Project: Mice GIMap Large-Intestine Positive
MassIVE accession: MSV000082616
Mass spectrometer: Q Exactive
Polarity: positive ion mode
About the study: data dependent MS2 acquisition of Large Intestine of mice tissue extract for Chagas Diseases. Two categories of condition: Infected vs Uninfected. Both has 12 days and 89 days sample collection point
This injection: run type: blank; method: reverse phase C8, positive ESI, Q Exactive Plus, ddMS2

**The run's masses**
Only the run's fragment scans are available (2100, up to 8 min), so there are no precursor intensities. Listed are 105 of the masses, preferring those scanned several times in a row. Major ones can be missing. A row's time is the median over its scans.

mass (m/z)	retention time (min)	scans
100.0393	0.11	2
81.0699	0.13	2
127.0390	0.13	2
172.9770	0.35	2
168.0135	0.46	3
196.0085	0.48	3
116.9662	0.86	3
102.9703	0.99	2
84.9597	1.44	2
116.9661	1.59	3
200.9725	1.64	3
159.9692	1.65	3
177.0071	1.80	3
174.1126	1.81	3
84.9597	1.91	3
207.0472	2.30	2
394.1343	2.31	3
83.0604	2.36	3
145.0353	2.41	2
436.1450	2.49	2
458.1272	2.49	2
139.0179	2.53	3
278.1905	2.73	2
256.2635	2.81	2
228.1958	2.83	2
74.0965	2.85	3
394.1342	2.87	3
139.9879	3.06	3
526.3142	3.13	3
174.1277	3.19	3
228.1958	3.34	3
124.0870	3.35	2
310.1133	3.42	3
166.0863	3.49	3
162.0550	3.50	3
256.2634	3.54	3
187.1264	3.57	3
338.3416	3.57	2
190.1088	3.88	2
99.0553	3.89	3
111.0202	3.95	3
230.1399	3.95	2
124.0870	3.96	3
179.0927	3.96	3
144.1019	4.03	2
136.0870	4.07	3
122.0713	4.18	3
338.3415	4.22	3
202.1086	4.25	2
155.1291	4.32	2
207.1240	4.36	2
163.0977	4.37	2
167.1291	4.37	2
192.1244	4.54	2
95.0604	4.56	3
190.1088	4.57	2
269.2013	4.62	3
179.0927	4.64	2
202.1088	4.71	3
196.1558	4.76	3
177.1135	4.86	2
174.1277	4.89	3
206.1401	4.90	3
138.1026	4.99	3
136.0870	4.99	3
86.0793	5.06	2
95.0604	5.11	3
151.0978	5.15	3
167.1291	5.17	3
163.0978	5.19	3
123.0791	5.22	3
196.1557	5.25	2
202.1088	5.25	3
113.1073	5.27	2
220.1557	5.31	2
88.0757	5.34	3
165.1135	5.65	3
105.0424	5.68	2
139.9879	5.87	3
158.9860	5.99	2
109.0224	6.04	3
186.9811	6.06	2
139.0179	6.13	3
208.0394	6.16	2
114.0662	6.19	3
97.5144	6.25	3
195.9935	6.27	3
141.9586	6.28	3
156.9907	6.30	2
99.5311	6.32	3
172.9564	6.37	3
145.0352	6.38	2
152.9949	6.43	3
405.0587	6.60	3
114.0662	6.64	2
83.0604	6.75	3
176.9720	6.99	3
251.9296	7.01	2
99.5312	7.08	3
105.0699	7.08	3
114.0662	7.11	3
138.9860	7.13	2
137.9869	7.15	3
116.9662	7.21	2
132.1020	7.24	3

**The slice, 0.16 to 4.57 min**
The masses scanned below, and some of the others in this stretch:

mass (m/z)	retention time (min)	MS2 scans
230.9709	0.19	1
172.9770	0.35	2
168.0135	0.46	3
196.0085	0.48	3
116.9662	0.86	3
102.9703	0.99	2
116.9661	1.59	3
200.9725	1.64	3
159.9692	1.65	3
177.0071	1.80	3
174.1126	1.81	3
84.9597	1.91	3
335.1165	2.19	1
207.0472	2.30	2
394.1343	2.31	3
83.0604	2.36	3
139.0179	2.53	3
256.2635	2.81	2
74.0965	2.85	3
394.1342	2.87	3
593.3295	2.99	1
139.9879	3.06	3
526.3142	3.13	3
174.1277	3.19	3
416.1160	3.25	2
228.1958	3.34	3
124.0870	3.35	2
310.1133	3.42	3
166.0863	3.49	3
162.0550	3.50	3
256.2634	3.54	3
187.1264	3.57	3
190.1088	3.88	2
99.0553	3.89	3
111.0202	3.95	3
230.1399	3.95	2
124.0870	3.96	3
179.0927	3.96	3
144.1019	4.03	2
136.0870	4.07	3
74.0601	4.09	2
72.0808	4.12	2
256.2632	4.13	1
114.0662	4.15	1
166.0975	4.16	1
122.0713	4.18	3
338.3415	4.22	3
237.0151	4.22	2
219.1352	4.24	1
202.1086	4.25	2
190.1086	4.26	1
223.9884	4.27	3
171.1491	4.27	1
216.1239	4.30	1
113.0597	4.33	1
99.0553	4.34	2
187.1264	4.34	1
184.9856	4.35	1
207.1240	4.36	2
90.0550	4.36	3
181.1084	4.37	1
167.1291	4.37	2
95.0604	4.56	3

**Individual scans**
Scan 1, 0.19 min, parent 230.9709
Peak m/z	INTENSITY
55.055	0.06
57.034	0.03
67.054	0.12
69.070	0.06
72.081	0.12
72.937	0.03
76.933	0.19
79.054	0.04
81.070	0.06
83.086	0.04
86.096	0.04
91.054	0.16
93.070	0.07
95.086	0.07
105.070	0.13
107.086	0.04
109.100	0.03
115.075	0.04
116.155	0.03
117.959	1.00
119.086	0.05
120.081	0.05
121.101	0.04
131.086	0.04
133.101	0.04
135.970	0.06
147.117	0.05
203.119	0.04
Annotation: Unknown.

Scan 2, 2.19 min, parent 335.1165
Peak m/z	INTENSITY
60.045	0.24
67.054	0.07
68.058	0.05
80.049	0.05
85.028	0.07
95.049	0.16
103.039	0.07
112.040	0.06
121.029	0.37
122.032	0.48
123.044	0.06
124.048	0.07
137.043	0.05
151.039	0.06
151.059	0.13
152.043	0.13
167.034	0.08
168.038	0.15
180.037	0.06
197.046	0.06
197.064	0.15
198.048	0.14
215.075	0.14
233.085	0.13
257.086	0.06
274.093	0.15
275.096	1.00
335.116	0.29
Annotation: Neutral losses: C2H4O2 to 275.096. Small ions: 123.044 C7H7O2+, 112.040 C5H6NO2+, 103.039 C4H7O3+, 95.049 C6H7O+, 85.028 C4H5O2+, 80.049 C5H6N+, 67.054 C5H7+, 60.045 C2H6NO+.

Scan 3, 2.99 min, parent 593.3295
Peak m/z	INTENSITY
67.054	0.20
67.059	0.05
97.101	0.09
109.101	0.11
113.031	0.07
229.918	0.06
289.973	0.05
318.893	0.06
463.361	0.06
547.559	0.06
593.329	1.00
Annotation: Ion formula probably C27H54KO11+. Another ion of the same compound would help confirm this.

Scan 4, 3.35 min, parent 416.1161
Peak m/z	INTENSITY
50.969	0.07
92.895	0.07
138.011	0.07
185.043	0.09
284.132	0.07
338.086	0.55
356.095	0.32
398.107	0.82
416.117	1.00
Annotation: C15H23NNaO11+; most likely C15H23NO11 as [M+Na]+. No structure assigned.

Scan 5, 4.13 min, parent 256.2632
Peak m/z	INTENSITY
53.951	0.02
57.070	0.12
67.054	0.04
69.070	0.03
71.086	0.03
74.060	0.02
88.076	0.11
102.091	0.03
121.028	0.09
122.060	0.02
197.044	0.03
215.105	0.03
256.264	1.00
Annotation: [M+H]+ of C16H33NO; a weak lead is Palmitamide, CCCCCCCCCCCCCCCC(N)=O or something close to it. Confidence 0.50. Class: Fatty Acyls.
Peak assignments:
  57.070: C4H9+
  67.054: C5H7+
  69.070: C5H9+
  71.086: C5H11+
  74.060: C3H8NO+
  88.076: C4H10NO+
  102.091: C5H12NO+
  256.264: C16H34NO+ (precursor)

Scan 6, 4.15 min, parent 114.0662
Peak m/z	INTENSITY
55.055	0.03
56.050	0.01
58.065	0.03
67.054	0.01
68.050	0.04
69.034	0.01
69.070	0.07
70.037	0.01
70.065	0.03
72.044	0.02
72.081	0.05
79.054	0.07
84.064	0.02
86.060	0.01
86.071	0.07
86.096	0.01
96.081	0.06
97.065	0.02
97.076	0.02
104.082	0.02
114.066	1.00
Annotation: Ion formula C4H8N3O+; adduct and structure open.

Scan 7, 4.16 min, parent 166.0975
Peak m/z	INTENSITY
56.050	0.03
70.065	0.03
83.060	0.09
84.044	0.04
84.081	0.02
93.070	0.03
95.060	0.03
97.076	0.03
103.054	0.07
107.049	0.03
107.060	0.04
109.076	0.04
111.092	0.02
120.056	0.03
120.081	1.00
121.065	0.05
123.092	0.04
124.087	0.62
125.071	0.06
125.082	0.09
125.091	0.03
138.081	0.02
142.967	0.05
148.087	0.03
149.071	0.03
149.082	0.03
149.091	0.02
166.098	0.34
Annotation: C8H12N3O+; most likely C8H11N3O as [M+H]+. No structure assigned.

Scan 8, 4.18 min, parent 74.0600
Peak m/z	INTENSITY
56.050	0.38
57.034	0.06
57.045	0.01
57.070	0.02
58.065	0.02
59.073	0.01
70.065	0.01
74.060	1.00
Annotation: [M+H]+ of C3H7NO; best candidate, uncertain: Aminoacetone, CC(=O)CN. Confidence 0.52.
Peak assignments:
  56.050: C3H6N+ (loss of H2O)
  57.034: C3H5O+ (loss of NH3)
  74.060: C3H8NO+ (precursor)
Structure candidates for C3H7NO [M+H]+, most likely first:
  Aminoacetone, CC(=O)CN 0.52
  none of these 0.48

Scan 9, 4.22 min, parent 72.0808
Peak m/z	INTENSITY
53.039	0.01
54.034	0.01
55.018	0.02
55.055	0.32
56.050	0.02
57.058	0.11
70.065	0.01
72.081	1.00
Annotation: Ion formula C4H10N+; adduct and structure open. Confidence 1.00.
Peak assignments:
  55.055: C4H7+ (loss of NH3)
  56.050: C3H6N+ (loss of CH4)
  72.081: C4H10N+ (precursor)

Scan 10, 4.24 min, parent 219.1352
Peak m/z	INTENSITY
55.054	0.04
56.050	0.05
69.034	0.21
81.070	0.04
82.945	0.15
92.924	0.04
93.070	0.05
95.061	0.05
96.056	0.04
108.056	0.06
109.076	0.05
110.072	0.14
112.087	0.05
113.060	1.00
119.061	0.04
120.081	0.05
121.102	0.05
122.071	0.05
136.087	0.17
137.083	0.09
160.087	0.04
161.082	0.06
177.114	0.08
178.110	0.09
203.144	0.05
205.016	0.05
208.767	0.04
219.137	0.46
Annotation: Ion formula C10H15N6+; adduct and structure open. Another ion of the same compound would help confirm this. Much of the strong signal is not assigned to this ion.

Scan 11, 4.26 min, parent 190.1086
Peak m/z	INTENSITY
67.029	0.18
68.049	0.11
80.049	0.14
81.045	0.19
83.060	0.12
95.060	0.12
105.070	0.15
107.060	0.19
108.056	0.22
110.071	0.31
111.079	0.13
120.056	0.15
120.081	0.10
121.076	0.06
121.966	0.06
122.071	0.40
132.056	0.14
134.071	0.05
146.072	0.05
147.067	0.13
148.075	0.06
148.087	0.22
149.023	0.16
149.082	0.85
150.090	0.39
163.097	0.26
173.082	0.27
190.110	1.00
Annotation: Ion formula C9H12N5+; adduct and structure open. A better scan would help confirm this. Confidence 0.96.
Peak assignments:
  67.029: C3H3N2+
  68.049: C4H6N+
  80.049: C5H6N+
  81.045: C4H5N2+
  83.060: C4H7N2+
  95.060: C5H7N2+ (loss of C4H5N3)
  107.060: C6H7N2+ (loss of C3H5N3)
  108.056: C5H6N3+ (loss of C4H6N2)
  110.071: C5H8N3+ (loss of C4H4N2)
  120.056: C6H6N3+ (loss of C3H6N2)
  121.076: C7H9N2+ (loss of C2H3N3)
  122.071: C6H8N3+ (loss of C3H4N2)
  132.056: C7H6N3+ (loss of C2H6N2)
  134.071: C7H8N3+ (loss of C2H4N2)
  146.072: C8H8N3+ (loss of CH4N2)
  147.067: C7H7N4+ (loss of C2H5N)
  148.087: C8H10N3+ (loss of CH2N2)
  149.082: C7H9N4+ (loss of C2H3N)
  150.090: C7H10N4+•
  163.097: C8H11N4+ (loss of HCN)
  173.082: C9H9N4+ (loss of NH3)
  190.110: C9H12N5+ (precursor)

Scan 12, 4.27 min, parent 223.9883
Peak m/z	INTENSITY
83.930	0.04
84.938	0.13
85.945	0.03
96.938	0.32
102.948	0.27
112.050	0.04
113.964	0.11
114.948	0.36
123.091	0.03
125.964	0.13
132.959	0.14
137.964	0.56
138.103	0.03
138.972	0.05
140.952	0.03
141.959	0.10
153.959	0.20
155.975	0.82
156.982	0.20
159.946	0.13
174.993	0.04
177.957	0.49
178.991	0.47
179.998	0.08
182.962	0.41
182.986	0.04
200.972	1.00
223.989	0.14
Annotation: Likely inorganic or metal-containing ion. Confidence 0.80.

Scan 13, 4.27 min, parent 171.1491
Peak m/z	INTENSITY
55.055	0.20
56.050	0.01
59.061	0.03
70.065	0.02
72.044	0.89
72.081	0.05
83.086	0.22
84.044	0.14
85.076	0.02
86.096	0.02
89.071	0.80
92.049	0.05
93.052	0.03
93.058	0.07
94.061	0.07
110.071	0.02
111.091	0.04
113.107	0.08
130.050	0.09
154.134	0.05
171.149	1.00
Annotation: C9H19N2O+; most likely C9H18N2O as [M+H]+. No structure assigned. Confidence 0.88.
Peak assignments:
  55.055: C4H7+
  72.044: C3H6NO+ (loss of C6H13N)
  72.081: C4H10N+ (loss of C5H9NO)
  83.086: C6H11+ (loss of C3H8N2O)
  84.044: C4H6NO+ (loss of C5H13N)
  89.071: C3H9N2O+ (loss of C6H10)
  92.049: C6H6N+
  111.091: C6H11N2+ (loss of C3H8O)
  113.107: C6H13N2+ (loss of C3H6O)
  171.149: C9H19N2O+ (precursor)
Structure candidates for C9H18N2O [M+H]+, most likely first:
  3-Cyclohexyl-1,1-dimethylurea, CN(C)C(=O)NC1CCCCC1 0.27
  none of these 0.73

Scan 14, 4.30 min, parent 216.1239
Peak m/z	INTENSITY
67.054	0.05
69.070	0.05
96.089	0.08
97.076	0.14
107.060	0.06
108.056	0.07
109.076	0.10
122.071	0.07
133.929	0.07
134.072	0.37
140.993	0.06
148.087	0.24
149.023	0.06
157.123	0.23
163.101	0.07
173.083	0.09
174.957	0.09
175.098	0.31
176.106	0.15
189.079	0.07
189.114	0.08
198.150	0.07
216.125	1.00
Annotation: Ion formula C11H14N5+; adduct and structure open. A better scan would help confirm this. Confidence 0.91.
Peak assignments:
  67.054: C5H7+
  69.070: C5H9+
  97.076: C5H9N2+
  107.060: C6H7N2+
  108.056: C5H6N3+
  109.076: C6H9N2+
  122.071: C6H8N3+ (loss of C5H6N2)
  134.072: C7H8N3+ (loss of C4H6N2)
  148.087: C8H10N3+ (loss of C3H4N2)
  173.083: C9H9N4+ (loss of C2H5N)
  175.098: C9H11N4+ (loss of C2H3N)
  176.106: C9H12N4+•
  189.114: C10H13N4+ (loss of HCN)
  216.125: C11H14N5+ (precursor)

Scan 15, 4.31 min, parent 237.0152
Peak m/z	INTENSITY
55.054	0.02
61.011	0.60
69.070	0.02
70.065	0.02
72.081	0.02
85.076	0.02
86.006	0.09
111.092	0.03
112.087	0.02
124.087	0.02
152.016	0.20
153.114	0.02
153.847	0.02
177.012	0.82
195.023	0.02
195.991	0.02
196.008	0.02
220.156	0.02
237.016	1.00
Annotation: [M+H]+ of C10H8N2OS2; best candidate, uncertain: 2-(4,5-dihydro-1,3-thiazol-2-yl)-1,3-benzothiazol-6-ol, Oc1ccc2nc(C3=NCCS3)sc2c1. Confidence 0.53. Class: Benzothiazoles.
Peak assignments:
  61.011: C2H5S+
  86.006: C3H4NS+
  152.016: C7H6NOS+ (loss of C3H3NS)
  177.012: C8H5N2OS+ (loss of C2H4S)
  237.016: C10H9N2OS2+ (precursor)
Structure candidates for C10H8N2OS2 [M+H]+, most likely first:
  2-(4,5-dihydro-1,3-thiazol-2-yl)-1,3-benzothiazol-6-ol, Oc1ccc2nc(C3=NCCS3)sc2c1 0.53
  none of these 0.47

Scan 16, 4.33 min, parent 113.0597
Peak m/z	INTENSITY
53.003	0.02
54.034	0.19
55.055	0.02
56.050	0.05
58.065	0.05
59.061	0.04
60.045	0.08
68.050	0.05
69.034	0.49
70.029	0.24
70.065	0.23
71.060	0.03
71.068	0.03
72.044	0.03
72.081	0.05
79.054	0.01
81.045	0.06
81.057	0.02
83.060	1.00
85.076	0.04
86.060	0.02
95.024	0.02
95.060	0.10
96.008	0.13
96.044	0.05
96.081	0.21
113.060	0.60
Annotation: Small ions: 83.060 C4H7N2+, 81.045 C4H5N2+, 70.029 C3H4NO+, 69.034 C4H5O+, 54.034 C3H4N+.

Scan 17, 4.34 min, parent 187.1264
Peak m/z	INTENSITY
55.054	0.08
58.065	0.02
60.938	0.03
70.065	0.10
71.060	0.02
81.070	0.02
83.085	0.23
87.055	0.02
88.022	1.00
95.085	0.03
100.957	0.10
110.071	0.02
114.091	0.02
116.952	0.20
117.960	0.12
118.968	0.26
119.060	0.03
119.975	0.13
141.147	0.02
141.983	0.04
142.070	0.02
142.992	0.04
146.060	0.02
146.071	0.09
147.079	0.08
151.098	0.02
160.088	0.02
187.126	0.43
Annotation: [M+H]+ of C9H18N2S; best candidate, uncertain: 3-cyclohexyl-1,1-dimethylthiourea, CN(C)C(=S)NC1CCCCC1. Confidence 0.52.
Peak assignments:
  55.054: C4H7+
  70.065: C4H8N+
  83.085: C6H11+
  88.022: C3H6NS+ (loss of C6H13N)
  187.126: C9H19N2S+ (precursor)
Structure candidates for C9H18N2S [M+H]+, most likely first:
  3-cyclohexyl-1,1-dimethylthiourea, CN(C)C(=S)NC1CCCCC1 0.52
  none of these 0.48

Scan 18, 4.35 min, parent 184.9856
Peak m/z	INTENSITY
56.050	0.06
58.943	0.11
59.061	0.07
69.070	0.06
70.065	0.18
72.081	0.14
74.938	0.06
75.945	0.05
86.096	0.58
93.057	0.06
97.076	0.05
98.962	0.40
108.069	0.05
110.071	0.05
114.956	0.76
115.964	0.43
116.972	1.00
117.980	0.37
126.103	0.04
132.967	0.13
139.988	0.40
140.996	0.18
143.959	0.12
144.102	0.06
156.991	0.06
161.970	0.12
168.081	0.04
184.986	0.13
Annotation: Likely inorganic or metal-containing ion. Confidence 0.80.

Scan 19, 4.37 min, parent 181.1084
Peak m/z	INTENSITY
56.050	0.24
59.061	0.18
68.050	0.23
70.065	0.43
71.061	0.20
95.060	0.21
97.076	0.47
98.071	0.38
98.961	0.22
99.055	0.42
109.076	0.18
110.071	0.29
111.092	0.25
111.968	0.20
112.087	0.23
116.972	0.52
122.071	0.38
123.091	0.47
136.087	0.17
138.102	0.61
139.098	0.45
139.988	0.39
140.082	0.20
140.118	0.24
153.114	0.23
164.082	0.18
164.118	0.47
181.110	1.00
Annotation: Ion formula probably C8H13N4O+. Confidence 0.90.
Peak assignments:
  56.050: C3H6N+
  59.061: C2H7N2+
  68.050: C4H6N+
  70.065: C4H8N+
  71.061: C3H7N2+
  95.060: C5H7N2+ (loss of C3H6N2O)
  97.076: C5H9N2+ (loss of C3H4N2O)
  98.071: C4H8N3+ (loss of C4H5NO)
  99.055: C4H7N2O+ (loss of C4H6N2)
  109.076: C6H9N2+ (loss of C2H4N2O)
  110.071: C5H8N3+ (loss of C3H5NO)
  111.092: C6H11N2+ (loss of C2H2N2O)
  112.087: C5H10N3+ (loss of C3H3NO)
  122.071: C6H8N3+ (loss of C2H5NO)
  123.091: C7H11N2+ (loss of CH2N2O)
  136.087: C7H10N3+ (loss of CH3NO)
  138.102: C7H12N3+ (loss of HNCO)
  139.098: C6H11N4+ (loss of C2H2O)
  140.082: C6H10N3O+ (loss of C2H3N)
  153.114: C7H13N4+ (loss of CO)
  164.082: C8H10N3O+ (loss of NH3)
  181.110: C8H13N4O+ (precursor)

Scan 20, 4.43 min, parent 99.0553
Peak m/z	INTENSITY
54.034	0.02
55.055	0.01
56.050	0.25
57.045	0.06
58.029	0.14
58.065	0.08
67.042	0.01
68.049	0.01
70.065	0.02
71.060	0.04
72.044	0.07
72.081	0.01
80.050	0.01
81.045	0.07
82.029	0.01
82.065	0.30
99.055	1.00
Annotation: Ion formula C4H7N2O+; adduct and structure open. Confidence 1.00.
Peak assignments:
  54.034: C3H4N+ (loss of CH3NO)
  56.050: C3H6N+ (loss of HNCO)
  57.045: C2H5N2+ (loss of C2H2O)
  58.029: C2H4NO+ (loss of C2H3N)
  71.060: C3H7N2+ (loss of CO)
  72.044: C3H6NO+ (loss of HCN)
  81.045: C4H5N2+ (loss of H2O)
  99.055: C4H7N2O+ (precursor)

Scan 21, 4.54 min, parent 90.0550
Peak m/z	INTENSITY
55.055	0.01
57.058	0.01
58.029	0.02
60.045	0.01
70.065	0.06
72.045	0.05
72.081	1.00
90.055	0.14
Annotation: Ion formula C3H8NO2+; adduct and structure open. Much of the strong signal is not assigned to this ion.

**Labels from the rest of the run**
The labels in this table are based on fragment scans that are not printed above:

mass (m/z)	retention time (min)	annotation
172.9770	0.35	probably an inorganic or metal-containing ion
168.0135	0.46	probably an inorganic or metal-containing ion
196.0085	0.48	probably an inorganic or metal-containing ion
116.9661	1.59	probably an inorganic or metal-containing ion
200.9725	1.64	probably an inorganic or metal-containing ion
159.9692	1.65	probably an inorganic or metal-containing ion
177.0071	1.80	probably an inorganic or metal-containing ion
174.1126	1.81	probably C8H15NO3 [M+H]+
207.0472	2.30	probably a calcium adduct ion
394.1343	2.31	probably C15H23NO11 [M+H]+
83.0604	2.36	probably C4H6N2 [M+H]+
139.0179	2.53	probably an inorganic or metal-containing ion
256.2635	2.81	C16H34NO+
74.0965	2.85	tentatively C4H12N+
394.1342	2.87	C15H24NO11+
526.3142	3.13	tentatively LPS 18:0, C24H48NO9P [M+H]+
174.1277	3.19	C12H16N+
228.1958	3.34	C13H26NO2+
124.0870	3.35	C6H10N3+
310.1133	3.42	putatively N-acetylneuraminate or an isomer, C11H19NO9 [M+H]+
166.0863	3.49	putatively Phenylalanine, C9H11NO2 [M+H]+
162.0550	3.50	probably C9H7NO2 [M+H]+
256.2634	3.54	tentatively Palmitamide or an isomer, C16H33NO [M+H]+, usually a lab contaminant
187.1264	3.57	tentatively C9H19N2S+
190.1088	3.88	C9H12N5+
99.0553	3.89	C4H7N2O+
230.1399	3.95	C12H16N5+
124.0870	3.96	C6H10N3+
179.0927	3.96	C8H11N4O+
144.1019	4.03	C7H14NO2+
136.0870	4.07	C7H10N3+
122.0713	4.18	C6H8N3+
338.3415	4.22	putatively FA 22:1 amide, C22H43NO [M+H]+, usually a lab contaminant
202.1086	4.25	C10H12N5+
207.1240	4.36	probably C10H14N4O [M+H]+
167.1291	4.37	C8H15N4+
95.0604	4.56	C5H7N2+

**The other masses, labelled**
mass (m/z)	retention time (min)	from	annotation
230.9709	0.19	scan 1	unknown
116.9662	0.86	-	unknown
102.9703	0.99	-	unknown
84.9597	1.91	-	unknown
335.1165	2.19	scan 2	unknown
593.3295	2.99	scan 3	tentatively C27H54KO11+
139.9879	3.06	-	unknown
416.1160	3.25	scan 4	probably C15H23NO11 [M+Na]+
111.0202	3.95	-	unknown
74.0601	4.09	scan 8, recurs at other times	tentatively Aminoacetone, C3H7NO [M+H]+ (perhaps background, or a peak's tail)
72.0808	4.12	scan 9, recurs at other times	C4H10N+ (perhaps background, or a peak's tail)
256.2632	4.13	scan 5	tentatively Palmitamide or an isomer, C16H33NO [M+H]+, usually a lab contaminant
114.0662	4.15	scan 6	probably C4H8N3O+
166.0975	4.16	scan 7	probably C8H11N3O [M+H]+
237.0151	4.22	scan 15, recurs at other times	tentatively 2-(4,5-dihydro-1,3-thiazol-2-yl)-1,3-benzothiazol-6-ol, C10H8N2OS2 [M+H]+ (perhaps background, or a peak's tail)
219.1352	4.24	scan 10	probably C10H15N6+ (the spectrum may be mixed)
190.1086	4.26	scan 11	probably C9H12N5+
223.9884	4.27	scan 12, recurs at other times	probably an inorganic or metal-containing ion (perhaps background, or a peak's tail)
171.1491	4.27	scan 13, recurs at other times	probably C9H18N2O [M+H]+ (perhaps background, or a peak's tail)
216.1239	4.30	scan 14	probably C11H14N5+
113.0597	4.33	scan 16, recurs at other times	unknown (perhaps background, or a peak's tail)
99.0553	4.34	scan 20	C4H7N2O+
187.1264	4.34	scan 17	tentatively 3-cyclohexyl-1,1-dimethylthiourea, C9H18N2S [M+H]+
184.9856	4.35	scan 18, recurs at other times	probably an inorganic or metal-containing ion (perhaps background, or a peak's tail)
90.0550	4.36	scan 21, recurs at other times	probably C3H8NO2+ (the spectrum may be mixed) (perhaps background, or a peak's tail)
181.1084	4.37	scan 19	tentatively C8H13N4O+